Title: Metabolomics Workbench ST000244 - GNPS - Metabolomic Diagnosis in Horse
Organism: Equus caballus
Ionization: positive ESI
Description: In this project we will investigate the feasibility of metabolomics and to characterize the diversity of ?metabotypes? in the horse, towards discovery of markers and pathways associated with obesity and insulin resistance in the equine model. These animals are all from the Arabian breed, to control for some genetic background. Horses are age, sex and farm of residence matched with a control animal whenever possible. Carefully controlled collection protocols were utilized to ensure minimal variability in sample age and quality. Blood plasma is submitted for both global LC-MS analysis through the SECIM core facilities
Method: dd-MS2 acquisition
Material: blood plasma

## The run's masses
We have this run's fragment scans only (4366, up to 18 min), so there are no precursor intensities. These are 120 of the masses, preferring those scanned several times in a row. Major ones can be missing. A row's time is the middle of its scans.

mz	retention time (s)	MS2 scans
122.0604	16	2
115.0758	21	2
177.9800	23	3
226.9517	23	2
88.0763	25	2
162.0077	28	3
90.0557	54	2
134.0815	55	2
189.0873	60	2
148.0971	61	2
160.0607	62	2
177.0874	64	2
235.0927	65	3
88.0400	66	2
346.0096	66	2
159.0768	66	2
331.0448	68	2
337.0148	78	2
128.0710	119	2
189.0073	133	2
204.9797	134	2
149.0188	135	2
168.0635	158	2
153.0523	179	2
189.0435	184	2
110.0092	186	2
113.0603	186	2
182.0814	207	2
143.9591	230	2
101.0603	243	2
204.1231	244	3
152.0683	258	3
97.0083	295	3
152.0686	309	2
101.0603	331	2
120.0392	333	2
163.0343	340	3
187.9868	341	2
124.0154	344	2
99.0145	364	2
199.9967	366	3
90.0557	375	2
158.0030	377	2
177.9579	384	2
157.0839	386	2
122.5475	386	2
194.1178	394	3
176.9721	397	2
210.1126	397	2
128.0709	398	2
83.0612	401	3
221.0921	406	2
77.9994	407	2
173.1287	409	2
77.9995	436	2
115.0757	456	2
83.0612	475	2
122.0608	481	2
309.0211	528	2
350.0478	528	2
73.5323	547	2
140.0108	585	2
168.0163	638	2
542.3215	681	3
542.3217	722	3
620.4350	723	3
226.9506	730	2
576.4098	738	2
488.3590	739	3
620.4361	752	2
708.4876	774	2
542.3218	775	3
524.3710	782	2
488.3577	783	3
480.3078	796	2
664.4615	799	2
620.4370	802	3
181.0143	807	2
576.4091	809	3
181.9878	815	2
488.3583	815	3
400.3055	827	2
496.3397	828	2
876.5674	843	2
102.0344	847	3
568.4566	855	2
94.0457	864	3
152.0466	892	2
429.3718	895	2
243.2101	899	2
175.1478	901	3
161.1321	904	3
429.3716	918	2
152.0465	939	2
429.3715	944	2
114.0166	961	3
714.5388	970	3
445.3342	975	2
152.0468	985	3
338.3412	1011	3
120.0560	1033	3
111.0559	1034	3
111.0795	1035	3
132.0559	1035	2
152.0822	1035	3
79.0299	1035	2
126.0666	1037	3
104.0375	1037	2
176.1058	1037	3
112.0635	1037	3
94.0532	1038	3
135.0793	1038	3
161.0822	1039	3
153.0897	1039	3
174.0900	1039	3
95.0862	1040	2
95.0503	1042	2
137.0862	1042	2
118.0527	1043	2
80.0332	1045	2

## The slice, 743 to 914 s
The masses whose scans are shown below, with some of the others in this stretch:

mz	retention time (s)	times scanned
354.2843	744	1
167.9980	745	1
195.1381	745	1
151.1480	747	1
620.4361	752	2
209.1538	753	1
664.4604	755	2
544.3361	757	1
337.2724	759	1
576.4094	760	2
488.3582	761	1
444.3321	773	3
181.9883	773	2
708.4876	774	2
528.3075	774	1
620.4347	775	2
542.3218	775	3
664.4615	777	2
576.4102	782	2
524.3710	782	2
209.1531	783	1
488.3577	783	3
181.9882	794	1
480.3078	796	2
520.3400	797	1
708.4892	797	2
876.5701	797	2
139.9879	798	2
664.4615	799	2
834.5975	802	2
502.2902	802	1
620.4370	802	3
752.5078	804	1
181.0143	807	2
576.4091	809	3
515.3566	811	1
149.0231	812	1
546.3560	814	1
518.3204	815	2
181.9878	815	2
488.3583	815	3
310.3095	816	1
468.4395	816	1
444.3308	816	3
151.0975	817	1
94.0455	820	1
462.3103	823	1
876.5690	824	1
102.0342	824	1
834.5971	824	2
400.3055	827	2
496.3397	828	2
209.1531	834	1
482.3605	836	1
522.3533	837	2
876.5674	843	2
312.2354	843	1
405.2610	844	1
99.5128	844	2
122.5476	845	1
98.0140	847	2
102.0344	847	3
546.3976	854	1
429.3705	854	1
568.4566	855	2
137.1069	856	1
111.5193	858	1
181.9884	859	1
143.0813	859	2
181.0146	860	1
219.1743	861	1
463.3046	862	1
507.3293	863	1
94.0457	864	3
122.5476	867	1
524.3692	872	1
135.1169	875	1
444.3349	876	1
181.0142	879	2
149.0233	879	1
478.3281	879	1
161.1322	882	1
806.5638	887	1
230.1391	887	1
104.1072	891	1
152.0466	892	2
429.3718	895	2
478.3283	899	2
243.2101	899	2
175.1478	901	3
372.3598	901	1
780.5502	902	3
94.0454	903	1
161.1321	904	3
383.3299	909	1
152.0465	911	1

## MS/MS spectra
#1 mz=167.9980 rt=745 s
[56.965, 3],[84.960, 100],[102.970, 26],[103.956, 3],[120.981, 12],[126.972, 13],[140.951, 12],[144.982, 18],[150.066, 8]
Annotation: Reads as inorganic or metal-containing ion.

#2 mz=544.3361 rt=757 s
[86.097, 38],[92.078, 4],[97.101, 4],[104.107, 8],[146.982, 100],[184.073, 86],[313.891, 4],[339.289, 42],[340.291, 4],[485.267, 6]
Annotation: Likely the lipid LPC 18:1 (C26H52NO7P, [M+Na]+).
Peaks:
  86.097: C5H12N+
  97.101: C7H13+
  104.107: C5H14NO+
  146.982: C2H5NaO4P+
  485.267: C23H43NaO7P+ (C3H9N lost)

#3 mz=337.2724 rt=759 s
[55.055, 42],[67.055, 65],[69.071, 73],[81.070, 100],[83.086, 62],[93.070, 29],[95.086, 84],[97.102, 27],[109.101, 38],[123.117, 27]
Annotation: Tentatively the lipid MG 18:2 (C21H38O4, [M+H-H2O]+).
Peaks:
  55.055: C4H7+
  67.055: C5H7+
  69.071: C5H9+
  81.070: C6H9+
  83.086: C6H11+
  93.070: C7H9+
  95.086: C7H11+
  97.102: C7H13+
  109.101: C8H13+
  123.117: C9H15+

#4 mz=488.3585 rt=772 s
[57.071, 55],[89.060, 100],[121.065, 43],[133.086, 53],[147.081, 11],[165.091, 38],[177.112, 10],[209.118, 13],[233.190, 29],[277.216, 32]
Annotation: [M+NH4]+ of C26H46O7, probably CC(C)(C)CC(C)(C)c1ccc(OCCOCCOCCOCCOCCOCCO)cc1.
Peaks:
  57.071: C4H9+ from *C(C)(C)C
  121.065: C8H9O+
  147.081: C10H11O+
  165.091: C10H13O2+
  209.118: C12H17O3+
  233.190: C16H25O+ from *CCOc1ccc(C(C)(C)CC(C)(C)C)cc1
Structure candidates for C26H46O7 [M+NH4]+, most likely first:
  CC(C)(C)CC(C)(C)c1ccc(OCCOCCOCCOCCOCCOCCO)cc1: 77%
  something else: 23%

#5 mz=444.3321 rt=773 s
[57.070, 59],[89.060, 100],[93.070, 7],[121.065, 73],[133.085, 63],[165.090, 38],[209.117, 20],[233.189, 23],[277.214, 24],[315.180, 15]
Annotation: [M+NH4]+ of C24H42O6, probably CC(C)(C)CC(C)(C)c1ccc(OCCOCCOCCOCCOCCO)cc1.
Peaks:
  57.070: C4H9+ from *C(C)(C)C
  93.070: C7H9+
  121.065: C8H9O+
  209.117: C12H17O3+
  233.189: C16H25O+ from *CCOc1ccc(C(C)(C)CC(C)(C)C)cc1
  315.180: C16H27O6+ from *c1ccc(OCCOCCOCCOCCOCCO)cc1
Structure candidates for C24H42O6 [M+NH4]+, most likely first:
  CC(C)(C)CC(C)(C)c1ccc(OCCOCCOCCOCCOCCO)cc1: 75%
  something else: 25%

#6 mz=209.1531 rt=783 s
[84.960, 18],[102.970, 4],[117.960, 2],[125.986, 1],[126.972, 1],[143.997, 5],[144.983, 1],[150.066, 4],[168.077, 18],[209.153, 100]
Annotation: Best ion formula, uncertain: C13H21O2+. The call may need more than this one scan.

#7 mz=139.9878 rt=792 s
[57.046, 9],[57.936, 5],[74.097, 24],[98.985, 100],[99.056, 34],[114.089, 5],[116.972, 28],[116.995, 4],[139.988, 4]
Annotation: No formula scored well. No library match.

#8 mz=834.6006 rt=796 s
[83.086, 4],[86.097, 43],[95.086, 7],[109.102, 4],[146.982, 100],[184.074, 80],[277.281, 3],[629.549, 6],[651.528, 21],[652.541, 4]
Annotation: Best ion formula, uncertain: C46H86NNaO8P+.
Peaks:
  86.097: C5H12N+
  95.086: C7H11+
  146.982: C2H5NaO4P+

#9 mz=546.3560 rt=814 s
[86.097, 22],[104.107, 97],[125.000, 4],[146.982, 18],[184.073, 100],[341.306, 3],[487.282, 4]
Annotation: Likely the lipid LPC 20:3 (C28H52NO7P, [M+H]+).
Peaks:
  86.097: C5H12N+
  104.107: C5H14NO+
  125.000: C2H6O4P+
  184.073: C5H15NO4P+
  487.282: C25H44O7P+ (C3H9N lost)

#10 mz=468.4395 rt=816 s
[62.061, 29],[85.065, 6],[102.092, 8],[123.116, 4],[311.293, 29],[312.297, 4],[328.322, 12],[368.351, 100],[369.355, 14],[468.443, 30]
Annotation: Likely CCCCCCCCCCCCCCCCCC(=O)OCCN1C(C)(C)CC(O)CC1(C)C or a close isomer (C29H57NO3, [M+H]+).
Peaks:
  62.061: C2H8NO+
  85.065: C5H9O+
  102.092: C5H12NO+
  328.322: C20H42NO2+
  368.351: C23H46NO2+
  468.443: C29H58NO3+ (precursor)

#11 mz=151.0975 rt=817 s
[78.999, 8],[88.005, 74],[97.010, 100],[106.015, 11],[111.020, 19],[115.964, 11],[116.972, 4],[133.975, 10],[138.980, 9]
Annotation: Composition C6H15O4+; not identified further. Much of the strong signal is not assigned to this ion.

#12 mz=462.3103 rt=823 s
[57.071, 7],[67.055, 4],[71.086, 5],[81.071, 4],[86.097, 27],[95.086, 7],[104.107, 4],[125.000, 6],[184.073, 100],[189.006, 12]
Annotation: Small ions: 95.086 C7H11+, 86.097 C5H12N+, 71.086 C5H11+, 57.071 C4H9+. No formula scored well. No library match.

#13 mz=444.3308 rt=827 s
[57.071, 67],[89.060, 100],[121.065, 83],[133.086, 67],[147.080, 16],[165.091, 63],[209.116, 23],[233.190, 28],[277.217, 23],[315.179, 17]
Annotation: [M+NH4]+ of C24H42O6, probably CC(C)(C)CC(C)(C)c1ccc(OCCOCCOCCOCCOCCO)cc1. Likely class: Benzene and substituted derivatives.
Peaks:
  57.071: C4H9+ from *C(C)(C)C
  121.065: C8H9O+
  147.080: C10H11O+
  165.091: C10H13O2+
  209.116: C12H17O3+
  233.190: C16H25O+ from *CCOc1ccc(C(C)(C)CC(C)(C)C)cc1
  315.179: C16H27O6+ from *c1ccc(OCCOCCOCCOCCOCCO)cc1
Structure candidates for C24H42O6 [M+NH4]+, most likely first:
  CC(C)(C)CC(C)(C)c1ccc(OCCOCCOCCOCCOCCO)cc1: 75%
  something else: 25%

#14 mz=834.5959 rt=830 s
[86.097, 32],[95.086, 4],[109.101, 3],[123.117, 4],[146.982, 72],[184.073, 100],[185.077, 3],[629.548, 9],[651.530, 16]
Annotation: Best ion formula, uncertain: C46H86NNaO8P+.
Peaks:
  86.097: C5H12N+
  123.117: C9H15+
  146.982: C2H5NaO4P+

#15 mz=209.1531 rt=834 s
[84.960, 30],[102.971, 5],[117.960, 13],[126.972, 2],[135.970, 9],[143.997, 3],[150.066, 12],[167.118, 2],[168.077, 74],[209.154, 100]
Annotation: Best ion formula, uncertain: C13H21O2+. The call may need more than this one scan. Much of the strong signal is not assigned to this ion.

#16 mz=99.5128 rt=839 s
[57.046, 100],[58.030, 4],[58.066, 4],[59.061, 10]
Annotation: No formula scored well. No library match.

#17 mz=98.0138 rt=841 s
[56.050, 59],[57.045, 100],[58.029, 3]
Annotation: No formula scored well. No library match.

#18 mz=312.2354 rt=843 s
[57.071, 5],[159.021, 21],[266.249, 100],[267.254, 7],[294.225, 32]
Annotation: Best ion formula, uncertain: C18H34NOS+.
Peaks:
  57.071: C4H9+
  266.249: C17H32NO+ (CH2S lost)
  294.225: C18H32NS+ (H2O lost)

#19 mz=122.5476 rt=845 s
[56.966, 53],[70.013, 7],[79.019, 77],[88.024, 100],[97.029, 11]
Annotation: No formula scored well. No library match.

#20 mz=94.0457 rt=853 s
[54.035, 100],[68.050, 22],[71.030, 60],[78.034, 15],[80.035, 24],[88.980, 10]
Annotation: No formula scored well. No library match.

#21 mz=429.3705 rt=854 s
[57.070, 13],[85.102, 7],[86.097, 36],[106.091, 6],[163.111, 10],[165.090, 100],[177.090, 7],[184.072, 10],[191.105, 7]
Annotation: Small ions: 86.097 C5H12N+, 85.102 C6H13+, 57.070 C4H9+. Candidate ion formulas, none certain: C24H49N2O4+, score 0.09. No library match.

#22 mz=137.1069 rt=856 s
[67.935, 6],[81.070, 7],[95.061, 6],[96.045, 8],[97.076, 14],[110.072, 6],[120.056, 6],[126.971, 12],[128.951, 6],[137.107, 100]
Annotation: Likely formula C8H12N2 ([M+H]+, ion C8H13N2+).

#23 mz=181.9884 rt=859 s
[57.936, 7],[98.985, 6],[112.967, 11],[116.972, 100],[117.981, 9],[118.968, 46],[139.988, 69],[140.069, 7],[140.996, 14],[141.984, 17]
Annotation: Reads as inorganic or metal-containing ion.

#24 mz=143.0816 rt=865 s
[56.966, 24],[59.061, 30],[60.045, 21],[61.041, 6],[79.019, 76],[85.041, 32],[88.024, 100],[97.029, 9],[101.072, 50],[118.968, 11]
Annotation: Likely formula C6H10N2O2 ([M+H]+, ion C6H11N2O2+).
Peaks:
  59.061: C2H7N2+ (C4H4O2 lost)
  60.045: C2H6NO+ (C4H5NO lost)
  79.019: C5H3O+
  85.041: C3H5N2O+ (C3H6O lost)
  97.029: C5H5O2+ (CH6N2 lost)
  101.072: C4H9N2O+ (C2H2O lost)
Structure candidates for C6H10N2O2 [M+H]+, most likely first:
  N-(1-acetamidoethenyl)acetamide, C=C(NC(C)=O)NC(C)=O: 15%
  something else: 85%

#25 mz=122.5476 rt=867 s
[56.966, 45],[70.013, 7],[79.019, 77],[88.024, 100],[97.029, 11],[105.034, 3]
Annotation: No formula scored well. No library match.

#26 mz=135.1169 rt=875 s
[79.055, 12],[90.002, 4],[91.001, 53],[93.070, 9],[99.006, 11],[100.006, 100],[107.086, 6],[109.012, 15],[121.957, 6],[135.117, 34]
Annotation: Best ion formula, uncertain: C10H15+. Much of the strong signal is not assigned to this ion.

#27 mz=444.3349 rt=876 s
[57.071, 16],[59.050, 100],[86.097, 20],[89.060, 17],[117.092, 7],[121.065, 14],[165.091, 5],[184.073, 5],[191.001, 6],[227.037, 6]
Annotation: Small ions: 117.092 C6H13O2+, 89.060 C4H9O2+, 86.097 C5H12N+, 59.050 C3H7O+, 57.071 C4H9+. Often a marker: 89.060 (polyethylene glycol unit); isomers are possible. No formula scored well. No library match.

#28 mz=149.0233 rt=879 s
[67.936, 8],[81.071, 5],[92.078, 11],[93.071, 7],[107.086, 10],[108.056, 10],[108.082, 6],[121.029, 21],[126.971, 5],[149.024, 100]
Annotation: Best ion formula, uncertain: C8H5O3+.

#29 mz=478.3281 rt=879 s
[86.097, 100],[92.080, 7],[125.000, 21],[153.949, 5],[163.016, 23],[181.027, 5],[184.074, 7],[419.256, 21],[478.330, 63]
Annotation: Likely the lipid LPC 16:0 (C24H50NO7P, [M+H-H2O]+).
Peaks:
  86.097: C5H12N+
  125.000: C2H6O4P+
  163.016: C5H8O4P+
  181.027: C5H10O5P+
  184.074: C5H15NO4P+
  419.256: C21H40O6P+ (C3H9N lost)
  478.330: C24H49NO6P+ (precursor)

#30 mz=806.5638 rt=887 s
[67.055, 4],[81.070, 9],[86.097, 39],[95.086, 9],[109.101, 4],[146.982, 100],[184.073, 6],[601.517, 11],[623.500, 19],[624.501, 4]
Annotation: Likely formula C44H82NO8P ([M+Na]+, ion C44H82NNaO8P+). Likely class: Glycerophospholipids.
Peaks:
  67.055: C5H7+
  81.070: C6H9+
  86.097: C5H12N+
  95.086: C7H11+
  109.101: C8H13+
  146.982: C2H5NaO4P+

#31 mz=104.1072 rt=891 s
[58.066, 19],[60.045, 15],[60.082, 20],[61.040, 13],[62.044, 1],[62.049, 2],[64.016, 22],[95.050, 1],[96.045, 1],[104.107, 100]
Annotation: Composition C5H14NO+; not identified further. Possibly formed in the source.
Peaks:
  58.066: C3H8N+ (C2H6O lost)
  60.045: C2H6NO+ (C3H8 lost)
  60.082: C3H10N+ (C2H4O lost)
  104.107: C5H14NO+ (precursor)

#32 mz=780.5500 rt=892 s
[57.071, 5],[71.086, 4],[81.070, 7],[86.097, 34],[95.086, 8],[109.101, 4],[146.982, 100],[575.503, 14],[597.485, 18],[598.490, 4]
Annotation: Likely formula C42H80NO8P ([M+Na]+, ion C42H80NNaO8P+).
Peaks:
  57.071: C4H9+
  71.086: C5H11+
  81.070: C6H9+
  86.097: C5H12N+
  95.086: C7H11+
  109.101: C8H13+
  146.982: C2H5NaO4P+

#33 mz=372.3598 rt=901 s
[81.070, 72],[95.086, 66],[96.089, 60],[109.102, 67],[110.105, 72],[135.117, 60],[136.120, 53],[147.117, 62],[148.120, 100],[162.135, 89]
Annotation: Small ions: 147.117 C11H15+, 135.117 C10H15+, 109.102 C8H13+, 95.086 C7H11+, 81.070 C6H9+. No formula scored well. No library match.

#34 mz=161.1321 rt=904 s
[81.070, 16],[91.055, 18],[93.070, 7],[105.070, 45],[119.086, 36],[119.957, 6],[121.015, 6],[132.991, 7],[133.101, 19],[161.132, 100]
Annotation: Composition C12H17+; not identified further.
Peaks:
  81.070: C6H9+ (C6H8 lost)
  91.055: C7H7+ (C5H10 lost)
  93.070: C7H9+ (C5H8 lost)
  105.070: C8H9+ (C4H8 lost)
  119.086: C9H11+ (C3H6 lost)
  133.101: C10H13+ (C2H4 lost)
  161.132: C12H17+ (precursor)

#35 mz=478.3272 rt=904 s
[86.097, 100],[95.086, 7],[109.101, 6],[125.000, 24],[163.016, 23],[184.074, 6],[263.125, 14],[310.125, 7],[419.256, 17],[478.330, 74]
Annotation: Likely the lipid LPC 16:0 (C24H50NO7P, [M+H-H2O]+).
Peaks:
  86.097: C5H12N+
  95.086: C7H11+
  109.101: C8H13+
  125.000: C2H6O4P+
  163.016: C5H8O4P+
  184.074: C5H15NO4P+
  419.256: C21H40O6P+ (C3H9N lost)
  478.330: C24H49NO6P+ (precursor)

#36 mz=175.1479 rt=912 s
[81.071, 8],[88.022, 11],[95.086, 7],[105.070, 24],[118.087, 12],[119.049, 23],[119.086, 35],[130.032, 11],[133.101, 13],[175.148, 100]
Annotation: Composition C13H19+; not identified further.
Peaks:
  81.071: C6H9+ (C7H10 lost)
  95.086: C7H11+ (C6H8 lost)
  105.070: C8H9+ (C5H10 lost)
  119.086: C9H11+ (C4H8 lost)
  133.101: C10H13+ (C3H6 lost)
  175.148: C13H19+ (precursor)

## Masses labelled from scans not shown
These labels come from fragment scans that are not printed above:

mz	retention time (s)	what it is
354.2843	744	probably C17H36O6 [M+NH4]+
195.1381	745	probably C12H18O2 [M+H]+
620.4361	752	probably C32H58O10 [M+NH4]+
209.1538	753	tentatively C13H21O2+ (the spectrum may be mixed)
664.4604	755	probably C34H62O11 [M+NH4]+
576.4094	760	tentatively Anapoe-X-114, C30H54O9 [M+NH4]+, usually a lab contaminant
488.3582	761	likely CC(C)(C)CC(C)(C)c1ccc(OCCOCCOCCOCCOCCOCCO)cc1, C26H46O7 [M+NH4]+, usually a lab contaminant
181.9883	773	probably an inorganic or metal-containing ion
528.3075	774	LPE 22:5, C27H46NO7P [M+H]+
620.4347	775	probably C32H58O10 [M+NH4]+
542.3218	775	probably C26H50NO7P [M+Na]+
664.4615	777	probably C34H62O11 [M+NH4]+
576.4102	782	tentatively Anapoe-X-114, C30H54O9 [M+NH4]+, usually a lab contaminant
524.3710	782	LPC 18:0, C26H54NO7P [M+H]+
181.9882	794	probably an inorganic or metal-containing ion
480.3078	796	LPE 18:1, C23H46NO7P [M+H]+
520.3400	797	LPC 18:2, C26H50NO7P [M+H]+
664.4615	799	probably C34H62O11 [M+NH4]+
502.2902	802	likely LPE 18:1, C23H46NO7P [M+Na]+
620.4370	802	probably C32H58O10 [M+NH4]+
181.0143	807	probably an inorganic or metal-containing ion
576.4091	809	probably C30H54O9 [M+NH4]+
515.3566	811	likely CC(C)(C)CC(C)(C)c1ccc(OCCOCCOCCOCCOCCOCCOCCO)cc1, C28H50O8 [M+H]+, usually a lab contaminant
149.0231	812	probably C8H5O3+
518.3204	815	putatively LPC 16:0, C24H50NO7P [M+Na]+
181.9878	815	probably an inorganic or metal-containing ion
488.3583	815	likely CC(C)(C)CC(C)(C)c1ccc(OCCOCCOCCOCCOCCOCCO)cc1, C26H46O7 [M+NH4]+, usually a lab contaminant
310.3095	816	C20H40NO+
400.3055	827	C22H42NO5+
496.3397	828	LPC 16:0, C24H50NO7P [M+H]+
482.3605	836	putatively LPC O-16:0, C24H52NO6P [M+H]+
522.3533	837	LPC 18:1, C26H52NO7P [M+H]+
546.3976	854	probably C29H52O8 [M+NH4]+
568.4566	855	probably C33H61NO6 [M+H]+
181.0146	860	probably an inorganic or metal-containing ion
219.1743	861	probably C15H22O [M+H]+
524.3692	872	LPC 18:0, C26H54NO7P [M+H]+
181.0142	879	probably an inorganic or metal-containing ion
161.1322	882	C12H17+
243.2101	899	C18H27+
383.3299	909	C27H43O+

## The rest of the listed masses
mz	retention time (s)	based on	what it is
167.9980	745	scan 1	probably an inorganic or metal-containing ion
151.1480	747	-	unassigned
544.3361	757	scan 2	likely LPC 18:1, C26H52NO7P [M+Na]+
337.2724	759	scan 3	tentatively MG 18:2, C21H38O4 [M+H-H2O]+
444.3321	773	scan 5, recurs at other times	likely CC(C)(C)CC(C)(C)c1ccc(OCCOCCOCCOCCOCCO)cc1, C24H42O6 [M+NH4]+, usually a lab contaminant (perhaps background, or a peak's tail)
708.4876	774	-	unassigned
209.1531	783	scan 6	tentatively C13H21O2+
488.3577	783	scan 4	likely CC(C)(C)CC(C)(C)c1ccc(OCCOCCOCCOCCOCCOCCO)cc1, C26H46O7 [M+NH4]+, usually a lab contaminant
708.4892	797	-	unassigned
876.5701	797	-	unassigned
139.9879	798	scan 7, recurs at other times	unassigned (perhaps background, or a peak's tail)
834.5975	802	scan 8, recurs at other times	tentatively C46H86NNaO8P+ (perhaps background, or a peak's tail)
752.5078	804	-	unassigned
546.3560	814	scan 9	likely LPC 20:3, C28H52NO7P [M+H]+
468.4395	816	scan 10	likely CCCCCCCCCCCCCCCCCC(=O)OCCN1C(C)(C)CC(O)CC1(C)C or an isomer, C29H57NO3 [M+H]+, usually a lab contaminant
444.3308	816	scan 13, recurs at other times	likely CC(C)(C)CC(C)(C)c1ccc(OCCOCCOCCOCCOCCO)cc1, C24H42O6 [M+NH4]+, usually a lab contaminant (perhaps background, or a peak's tail)
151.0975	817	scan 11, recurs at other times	probably C6H15O4+ (the spectrum may be mixed) (perhaps background, or a peak's tail)
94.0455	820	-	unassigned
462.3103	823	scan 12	unassigned
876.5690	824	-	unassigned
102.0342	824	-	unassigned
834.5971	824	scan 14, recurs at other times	tentatively C46H86NNaO8P+ (perhaps background, or a peak's tail)
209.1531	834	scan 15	tentatively C13H21O2+ (the spectrum may be mixed)
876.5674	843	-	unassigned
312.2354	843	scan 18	tentatively C18H34NOS+
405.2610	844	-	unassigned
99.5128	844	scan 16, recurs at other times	unassigned (perhaps background, or a peak's tail)
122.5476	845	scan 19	unassigned
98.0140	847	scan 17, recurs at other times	unassigned (perhaps background, or a peak's tail)
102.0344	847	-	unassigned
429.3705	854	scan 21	unassigned
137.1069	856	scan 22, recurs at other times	probably C8H12N2 [M+H]+ (perhaps background, or a peak's tail)
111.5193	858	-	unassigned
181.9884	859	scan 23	probably an inorganic or metal-containing ion
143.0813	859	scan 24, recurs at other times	probably C6H10N2O2 [M+H]+ (perhaps background, or a peak's tail)
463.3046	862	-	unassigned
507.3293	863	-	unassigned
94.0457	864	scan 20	unassigned
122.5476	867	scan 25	unassigned
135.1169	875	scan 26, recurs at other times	tentatively C10H15+ (the spectrum may be mixed) (perhaps background, or a peak's tail)
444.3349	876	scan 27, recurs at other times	unassigned (perhaps background, or a peak's tail)
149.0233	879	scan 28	tentatively C8H5O3+
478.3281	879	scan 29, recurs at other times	likely LPC 16:0, C24H50NO7P [M+H-H2O]+ (perhaps background, or a peak's tail)
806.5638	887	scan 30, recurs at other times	probably C44H82NO8P [M+Na]+ (perhaps background, or a peak's tail)
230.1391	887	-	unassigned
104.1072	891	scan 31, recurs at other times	C5H14NO+ (perhaps background, or a peak's tail)
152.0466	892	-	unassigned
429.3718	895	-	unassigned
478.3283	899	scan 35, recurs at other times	likely LPC 16:0, C24H50NO7P [M+H-H2O]+ (perhaps background, or a peak's tail)
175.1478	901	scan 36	C13H19+
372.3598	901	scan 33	unassigned
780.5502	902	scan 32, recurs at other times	probably C42H80NO8P [M+Na]+ (perhaps background, or a peak's tail)
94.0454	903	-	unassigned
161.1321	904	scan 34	C12H17+
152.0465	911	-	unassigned